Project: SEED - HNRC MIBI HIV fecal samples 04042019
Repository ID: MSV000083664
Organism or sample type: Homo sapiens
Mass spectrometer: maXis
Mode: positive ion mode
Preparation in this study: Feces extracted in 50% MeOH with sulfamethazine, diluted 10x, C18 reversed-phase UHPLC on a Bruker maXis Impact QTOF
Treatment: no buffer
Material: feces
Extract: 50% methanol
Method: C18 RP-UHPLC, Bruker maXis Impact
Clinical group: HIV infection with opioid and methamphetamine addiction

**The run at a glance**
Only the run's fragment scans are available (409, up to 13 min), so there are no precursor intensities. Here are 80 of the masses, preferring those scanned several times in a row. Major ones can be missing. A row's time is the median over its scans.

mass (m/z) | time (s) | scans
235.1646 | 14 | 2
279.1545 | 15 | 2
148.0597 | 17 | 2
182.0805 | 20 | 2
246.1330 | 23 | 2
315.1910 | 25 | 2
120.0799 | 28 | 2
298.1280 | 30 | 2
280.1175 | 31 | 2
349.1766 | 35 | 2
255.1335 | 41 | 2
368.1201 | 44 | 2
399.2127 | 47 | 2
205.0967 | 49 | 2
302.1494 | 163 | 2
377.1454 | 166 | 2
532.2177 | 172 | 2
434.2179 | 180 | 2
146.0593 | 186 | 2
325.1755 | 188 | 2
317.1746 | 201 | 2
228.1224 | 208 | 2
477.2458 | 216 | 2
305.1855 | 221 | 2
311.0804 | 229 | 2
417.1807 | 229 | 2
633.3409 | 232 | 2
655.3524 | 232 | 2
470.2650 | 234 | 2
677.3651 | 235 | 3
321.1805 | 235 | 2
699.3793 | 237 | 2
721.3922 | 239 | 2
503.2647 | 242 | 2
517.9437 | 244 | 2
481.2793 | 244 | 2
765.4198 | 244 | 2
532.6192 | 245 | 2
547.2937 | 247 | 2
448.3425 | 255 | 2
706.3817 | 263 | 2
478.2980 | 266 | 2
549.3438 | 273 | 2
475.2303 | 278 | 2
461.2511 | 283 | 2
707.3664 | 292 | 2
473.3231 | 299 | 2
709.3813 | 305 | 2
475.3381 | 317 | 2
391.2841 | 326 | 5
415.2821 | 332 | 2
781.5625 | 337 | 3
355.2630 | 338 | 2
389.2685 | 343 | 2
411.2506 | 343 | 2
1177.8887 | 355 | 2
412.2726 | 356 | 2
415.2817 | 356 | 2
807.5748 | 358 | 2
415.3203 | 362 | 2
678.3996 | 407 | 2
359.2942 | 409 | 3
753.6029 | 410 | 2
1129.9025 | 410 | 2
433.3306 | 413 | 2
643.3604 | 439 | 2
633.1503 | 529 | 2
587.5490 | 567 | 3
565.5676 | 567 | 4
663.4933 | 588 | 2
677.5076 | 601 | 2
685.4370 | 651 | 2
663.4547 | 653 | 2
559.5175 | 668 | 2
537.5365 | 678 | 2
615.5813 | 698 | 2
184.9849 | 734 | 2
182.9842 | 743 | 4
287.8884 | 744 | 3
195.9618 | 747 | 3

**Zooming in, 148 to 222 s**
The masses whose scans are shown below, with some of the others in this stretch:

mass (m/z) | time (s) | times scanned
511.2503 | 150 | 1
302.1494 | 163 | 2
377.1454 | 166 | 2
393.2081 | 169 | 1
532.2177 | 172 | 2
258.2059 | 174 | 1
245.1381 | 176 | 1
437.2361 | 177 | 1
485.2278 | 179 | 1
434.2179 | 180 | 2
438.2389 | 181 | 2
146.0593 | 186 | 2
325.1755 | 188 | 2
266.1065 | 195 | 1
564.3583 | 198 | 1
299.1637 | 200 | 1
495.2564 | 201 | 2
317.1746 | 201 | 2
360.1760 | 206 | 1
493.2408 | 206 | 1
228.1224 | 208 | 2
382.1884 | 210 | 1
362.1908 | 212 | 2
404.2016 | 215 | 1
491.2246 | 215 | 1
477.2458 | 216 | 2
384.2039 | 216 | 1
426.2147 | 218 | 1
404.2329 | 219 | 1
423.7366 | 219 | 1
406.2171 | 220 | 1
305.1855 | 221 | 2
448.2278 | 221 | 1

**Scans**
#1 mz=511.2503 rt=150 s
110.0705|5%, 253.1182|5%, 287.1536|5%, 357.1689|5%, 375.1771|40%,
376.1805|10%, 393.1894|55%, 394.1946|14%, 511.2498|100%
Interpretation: By mass alone: 110.0705 C5H8N3+. Tentative formulas, best first: C22H35N6O8+, score 0.11.

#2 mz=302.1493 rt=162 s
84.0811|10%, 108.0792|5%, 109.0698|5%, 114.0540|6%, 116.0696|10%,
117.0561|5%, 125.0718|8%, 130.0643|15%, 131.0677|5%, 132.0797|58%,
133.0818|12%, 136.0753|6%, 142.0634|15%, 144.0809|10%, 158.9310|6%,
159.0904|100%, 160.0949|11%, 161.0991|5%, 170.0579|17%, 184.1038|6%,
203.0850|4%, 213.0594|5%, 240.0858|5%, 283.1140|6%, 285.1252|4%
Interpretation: Likely trp-pro, NC(Cc1c[nH]c2ccccc12)C(=O)N1CCCC1C(=O)O or a close isomer (C16H19N3O3, [M+H]+). A better scan would help confirm this. Confidence 0.71.
Structure candidates for C16H19N3O3 [M+H]+, most likely first:
- trp-pro, NC(Cc1c[nH]c2ccccc12)C(=O)N1CCCC1C(=O)O: 30%
- NC(Cc1cc2ccccc2[nH]1)C(=O)N1CCCC1C(=O)O: 3%
- other: 67%
Fragment ions:
- 84.0811 C5H10N+
- 108.0792 C7H10N+
- 114.0540 C5H8NO2+
- 116.0696 C5H10NO2+
- 130.0643 C9H8N+
- 132.0797 C9H10N+
- 136.0753 C8H10NO+
- 142.0634 C10H8N+
- 144.0809 C10H10N+
- 159.0904 C10H11N2+

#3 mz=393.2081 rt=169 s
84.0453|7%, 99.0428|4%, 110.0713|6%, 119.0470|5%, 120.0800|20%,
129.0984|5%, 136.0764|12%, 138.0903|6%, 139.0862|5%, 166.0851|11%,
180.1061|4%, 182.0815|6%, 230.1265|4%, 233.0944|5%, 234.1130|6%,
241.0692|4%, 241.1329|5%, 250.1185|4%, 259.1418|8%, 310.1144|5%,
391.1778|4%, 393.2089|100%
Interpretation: By mass alone: 139.0862 C7H11N2O+, 120.0800 C8H10N+. Possible markers: 120.0800 (phenylalanine immonium).

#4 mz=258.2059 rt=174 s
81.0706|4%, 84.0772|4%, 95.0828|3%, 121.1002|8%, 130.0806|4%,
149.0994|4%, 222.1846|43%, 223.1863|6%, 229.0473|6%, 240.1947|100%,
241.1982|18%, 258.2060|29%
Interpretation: Likely formula C14H27NO3 ([M+H]+, ion C14H28NO3+). Confidence 0.93.
Structure candidates for C14H27NO3 [M+H]+, most likely first:
- CC1NC(CCCCCCCC(=O)O)CCC1O: 21%
- other: 79%
Fragment ions:
- 121.1002 C9H13+
- 222.1846 C14H24NO+
- 240.1947 C14H26NO2+
- 258.2060 C14H28NO3+ precursor

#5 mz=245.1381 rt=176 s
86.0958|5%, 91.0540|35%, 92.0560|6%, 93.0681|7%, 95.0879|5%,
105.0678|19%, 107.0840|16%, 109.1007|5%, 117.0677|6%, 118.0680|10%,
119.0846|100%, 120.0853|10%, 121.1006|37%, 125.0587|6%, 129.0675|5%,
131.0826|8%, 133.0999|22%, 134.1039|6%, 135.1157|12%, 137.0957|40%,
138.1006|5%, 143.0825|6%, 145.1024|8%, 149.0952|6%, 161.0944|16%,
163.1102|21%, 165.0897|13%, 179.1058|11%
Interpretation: Ion formula probably C12H21O5+. Confidence 0.65.
Fragment ions:
- 91.0540 C7H7+
- 107.0840 C8H11+
- 109.1007 C8H13+
- 119.0846 C9H11+
- 121.1006 C9H13+
- 125.0587 C7H9O2+
- 133.0999 C10H13+
- 135.1157 C10H15+
- 137.0957 C9H13O+
- 149.0952 C10H13O+
- 161.0944 C11H13O+
- 163.1102 C11H15O+
- 165.0897 C10H13O2+
- 179.1058 C11H15O2+

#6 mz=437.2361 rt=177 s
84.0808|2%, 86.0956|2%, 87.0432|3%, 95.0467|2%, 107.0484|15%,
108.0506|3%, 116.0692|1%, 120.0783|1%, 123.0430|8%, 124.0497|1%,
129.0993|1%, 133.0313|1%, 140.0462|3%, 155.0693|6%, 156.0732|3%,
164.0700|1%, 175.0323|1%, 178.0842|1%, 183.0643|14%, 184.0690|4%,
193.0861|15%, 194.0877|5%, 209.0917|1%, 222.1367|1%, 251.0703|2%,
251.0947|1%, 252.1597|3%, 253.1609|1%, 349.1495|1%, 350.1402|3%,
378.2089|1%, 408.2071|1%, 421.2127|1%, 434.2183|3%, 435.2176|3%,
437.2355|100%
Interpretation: By mass alone: 155.0693 C8H11O3+, 124.0497 C5H6N3O+, 87.0432 C4H7O2+, 86.0956 C5H12N+, 84.0808 C5H10N+.

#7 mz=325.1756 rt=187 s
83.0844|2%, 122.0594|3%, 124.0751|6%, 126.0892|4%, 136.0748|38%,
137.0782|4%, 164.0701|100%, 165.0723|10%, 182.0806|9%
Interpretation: Ion formula probably C16H25N2O5+. This spectrum alone may not be enough to confirm it. Confidence 0.72.
Fragment ions:
- 124.0751 C7H10NO+
- 136.0748 C8H10NO+
- 164.0701 C9H10NO2+
- 182.0806 C9H12NO3+

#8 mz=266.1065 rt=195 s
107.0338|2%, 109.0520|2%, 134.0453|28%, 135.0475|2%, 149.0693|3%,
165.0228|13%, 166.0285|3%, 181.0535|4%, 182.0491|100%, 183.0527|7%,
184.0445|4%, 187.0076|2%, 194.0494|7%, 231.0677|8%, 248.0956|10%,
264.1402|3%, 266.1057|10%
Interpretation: [M+H]+ of C11H15N5OS, probably CSc1nc(NCC=C(C)CO)c2[nH]cnc2n1. Confidence 0.72. Likely class: Imidazopyrimidines.
Structure candidates for C11H15N5OS [M+H]+, most likely first:
- CSc1nc(NCC=C(C)CO)c2[nH]cnc2n1: 72%
- other: 28%
Fragment ions:
- 134.0453 C5H4N5+
- 165.0228 C6H5N4S+
- 182.0491 C6H8N5S+
- 231.0677 C11H11N4S+
- 248.0956 C11H14N5S+
- 266.1057 C11H16N5OS+ precursor

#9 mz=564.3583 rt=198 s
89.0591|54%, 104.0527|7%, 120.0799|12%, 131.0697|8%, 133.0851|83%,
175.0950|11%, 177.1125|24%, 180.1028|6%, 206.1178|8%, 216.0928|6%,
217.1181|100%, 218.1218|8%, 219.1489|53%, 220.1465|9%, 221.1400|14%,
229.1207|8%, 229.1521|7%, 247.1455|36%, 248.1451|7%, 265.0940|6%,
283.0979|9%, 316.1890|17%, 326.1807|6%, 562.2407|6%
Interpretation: Ion formula probably C24H54NO13+. Confidence 0.80. Likely class: Organooxygen compounds.
Fragment ions:
- 89.0591 C4H9O2+
- 131.0697 C6H11O3+
- 133.0851 C6H13O3+
- 175.0950 C8H15O4+
- 221.1400 C13H19NO2+•
- 229.1207 C15H17O2+
- 247.1455 C19H19+

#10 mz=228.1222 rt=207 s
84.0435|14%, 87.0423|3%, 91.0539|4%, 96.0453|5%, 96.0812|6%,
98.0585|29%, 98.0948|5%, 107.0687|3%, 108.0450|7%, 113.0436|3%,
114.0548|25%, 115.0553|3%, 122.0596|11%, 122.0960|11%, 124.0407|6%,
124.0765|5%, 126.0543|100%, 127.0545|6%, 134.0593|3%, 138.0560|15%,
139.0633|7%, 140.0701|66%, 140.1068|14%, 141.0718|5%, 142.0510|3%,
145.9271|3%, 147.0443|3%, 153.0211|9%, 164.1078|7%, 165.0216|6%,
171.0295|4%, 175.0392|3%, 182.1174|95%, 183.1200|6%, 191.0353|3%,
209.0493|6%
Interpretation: By mass alone: 140.1068 C8H14NO+, 140.0701 C7H10NO2+, 126.0543 C6H8NO2+, 122.0960 C8H12N+, 122.0596 C7H8NO+, 114.0548 C5H8NO2+, 84.0435 C4H6NO+.

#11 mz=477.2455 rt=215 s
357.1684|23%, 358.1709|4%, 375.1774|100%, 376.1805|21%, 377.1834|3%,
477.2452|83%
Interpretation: Likely formula C24H38O8 ([M+Na]+, ion C24H38NaO8+). Confidence 0.94.
Fragment ions:
- 357.1684 C21H25O5+
- 477.2452 C24H38NaO8+ precursor

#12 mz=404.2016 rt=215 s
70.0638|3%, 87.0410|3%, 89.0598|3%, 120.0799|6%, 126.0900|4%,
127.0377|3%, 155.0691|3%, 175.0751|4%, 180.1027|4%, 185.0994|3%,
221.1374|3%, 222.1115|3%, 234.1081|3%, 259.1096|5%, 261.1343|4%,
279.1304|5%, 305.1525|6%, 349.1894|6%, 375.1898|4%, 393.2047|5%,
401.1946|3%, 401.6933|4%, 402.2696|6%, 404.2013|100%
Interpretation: Ion formula probably C20H31NNaO6+. This ion alone may not settle the call.

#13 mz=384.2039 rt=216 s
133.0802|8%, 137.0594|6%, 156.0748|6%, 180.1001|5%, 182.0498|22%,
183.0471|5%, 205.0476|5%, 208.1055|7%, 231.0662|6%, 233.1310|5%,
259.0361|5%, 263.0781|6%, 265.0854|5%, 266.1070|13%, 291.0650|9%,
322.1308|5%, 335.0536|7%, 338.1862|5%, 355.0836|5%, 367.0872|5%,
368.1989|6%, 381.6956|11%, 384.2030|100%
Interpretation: Ion formula probably C23H27N3NaO+. A better scan would help confirm this.

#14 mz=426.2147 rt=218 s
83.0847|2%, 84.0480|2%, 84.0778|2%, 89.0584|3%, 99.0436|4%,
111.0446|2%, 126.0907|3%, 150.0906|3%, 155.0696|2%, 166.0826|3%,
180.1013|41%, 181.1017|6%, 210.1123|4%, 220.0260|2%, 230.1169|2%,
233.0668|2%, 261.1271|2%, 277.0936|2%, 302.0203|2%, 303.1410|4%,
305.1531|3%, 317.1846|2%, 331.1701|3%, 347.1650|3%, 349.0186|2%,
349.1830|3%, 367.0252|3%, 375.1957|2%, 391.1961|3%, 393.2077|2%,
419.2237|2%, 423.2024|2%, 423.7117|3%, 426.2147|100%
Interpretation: By mass alone: 150.0906 C9H12NO+, 126.0907 C7H12NO+, 99.0436 C5H7O2+, 89.0584 C4H9O2+.

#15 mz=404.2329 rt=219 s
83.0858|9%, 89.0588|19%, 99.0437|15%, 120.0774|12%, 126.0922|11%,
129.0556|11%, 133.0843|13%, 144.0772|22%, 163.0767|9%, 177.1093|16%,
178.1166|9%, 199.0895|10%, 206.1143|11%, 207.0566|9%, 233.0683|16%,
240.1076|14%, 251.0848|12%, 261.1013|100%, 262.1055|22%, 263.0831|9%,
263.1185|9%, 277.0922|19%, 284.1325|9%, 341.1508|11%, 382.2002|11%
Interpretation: By mass alone: 99.0437 C5H7O2+, 89.0588 C4H9O2+, 83.0858 C6H11+. Possible markers: 89.0588 (polyethylene glycol unit).

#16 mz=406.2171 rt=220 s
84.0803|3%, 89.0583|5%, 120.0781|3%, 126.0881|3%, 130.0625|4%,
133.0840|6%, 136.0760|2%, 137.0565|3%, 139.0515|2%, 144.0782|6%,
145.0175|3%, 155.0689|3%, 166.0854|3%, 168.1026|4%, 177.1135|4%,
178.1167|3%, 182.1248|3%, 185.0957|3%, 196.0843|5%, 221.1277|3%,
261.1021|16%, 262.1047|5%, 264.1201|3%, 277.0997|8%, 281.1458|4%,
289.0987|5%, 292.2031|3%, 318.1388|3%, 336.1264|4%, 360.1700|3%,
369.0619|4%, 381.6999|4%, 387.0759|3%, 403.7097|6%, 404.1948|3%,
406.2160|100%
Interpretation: By mass alone: 84.0803 C5H10N+. Possible markers: 84.0803 (lysine or pipecolate immonium).

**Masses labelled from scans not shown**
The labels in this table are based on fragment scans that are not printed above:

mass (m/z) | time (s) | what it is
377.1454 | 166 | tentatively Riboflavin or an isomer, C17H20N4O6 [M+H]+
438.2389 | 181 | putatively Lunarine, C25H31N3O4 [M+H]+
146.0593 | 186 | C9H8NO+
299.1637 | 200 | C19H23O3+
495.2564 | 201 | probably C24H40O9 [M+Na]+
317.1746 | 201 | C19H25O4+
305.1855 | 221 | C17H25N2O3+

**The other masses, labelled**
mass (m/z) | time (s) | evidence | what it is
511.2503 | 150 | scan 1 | unassigned
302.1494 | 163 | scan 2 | likely trp-pro or an isomer, C16H19N3O3 [M+H]+
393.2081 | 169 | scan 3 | unassigned
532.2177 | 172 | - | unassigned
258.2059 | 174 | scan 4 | probably C14H27NO3 [M+H]+
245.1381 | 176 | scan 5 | tentatively C12H21O5+
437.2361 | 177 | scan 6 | unassigned
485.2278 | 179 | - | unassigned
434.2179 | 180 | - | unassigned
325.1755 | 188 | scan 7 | tentatively C16H25N2O5+
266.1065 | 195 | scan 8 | likely CSc1nc(NCC=C(C)CO)c2[nH]cnc2n1, C11H15N5OS [M+H]+
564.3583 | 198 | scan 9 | tentatively C24H54NO13+
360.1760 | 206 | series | likely a PEG-type polymer or detergent, in a series with steps of C2H4O
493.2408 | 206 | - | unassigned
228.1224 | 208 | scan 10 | unassigned
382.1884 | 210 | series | likely a PEG-type polymer or detergent, in a series with steps of C2H4O
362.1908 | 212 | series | likely a PEG-type polymer or detergent, in a series with steps of C2H4O
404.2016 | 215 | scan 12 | tentatively C20H31NNaO6+, in a PEG-type series, so probably a contaminant
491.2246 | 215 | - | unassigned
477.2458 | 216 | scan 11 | probably C24H38O8 [M+Na]+
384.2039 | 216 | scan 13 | tentatively C23H27N3NaO+
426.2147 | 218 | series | likely a PEG-type polymer or detergent, in a series with steps of C2H4O
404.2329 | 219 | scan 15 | unassigned
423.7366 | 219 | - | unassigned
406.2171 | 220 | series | likely a PEG-type polymer or detergent, in a series with steps of C2H4O
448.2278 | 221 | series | likely a PEG-type polymer or detergent, in a series with steps of C2H4O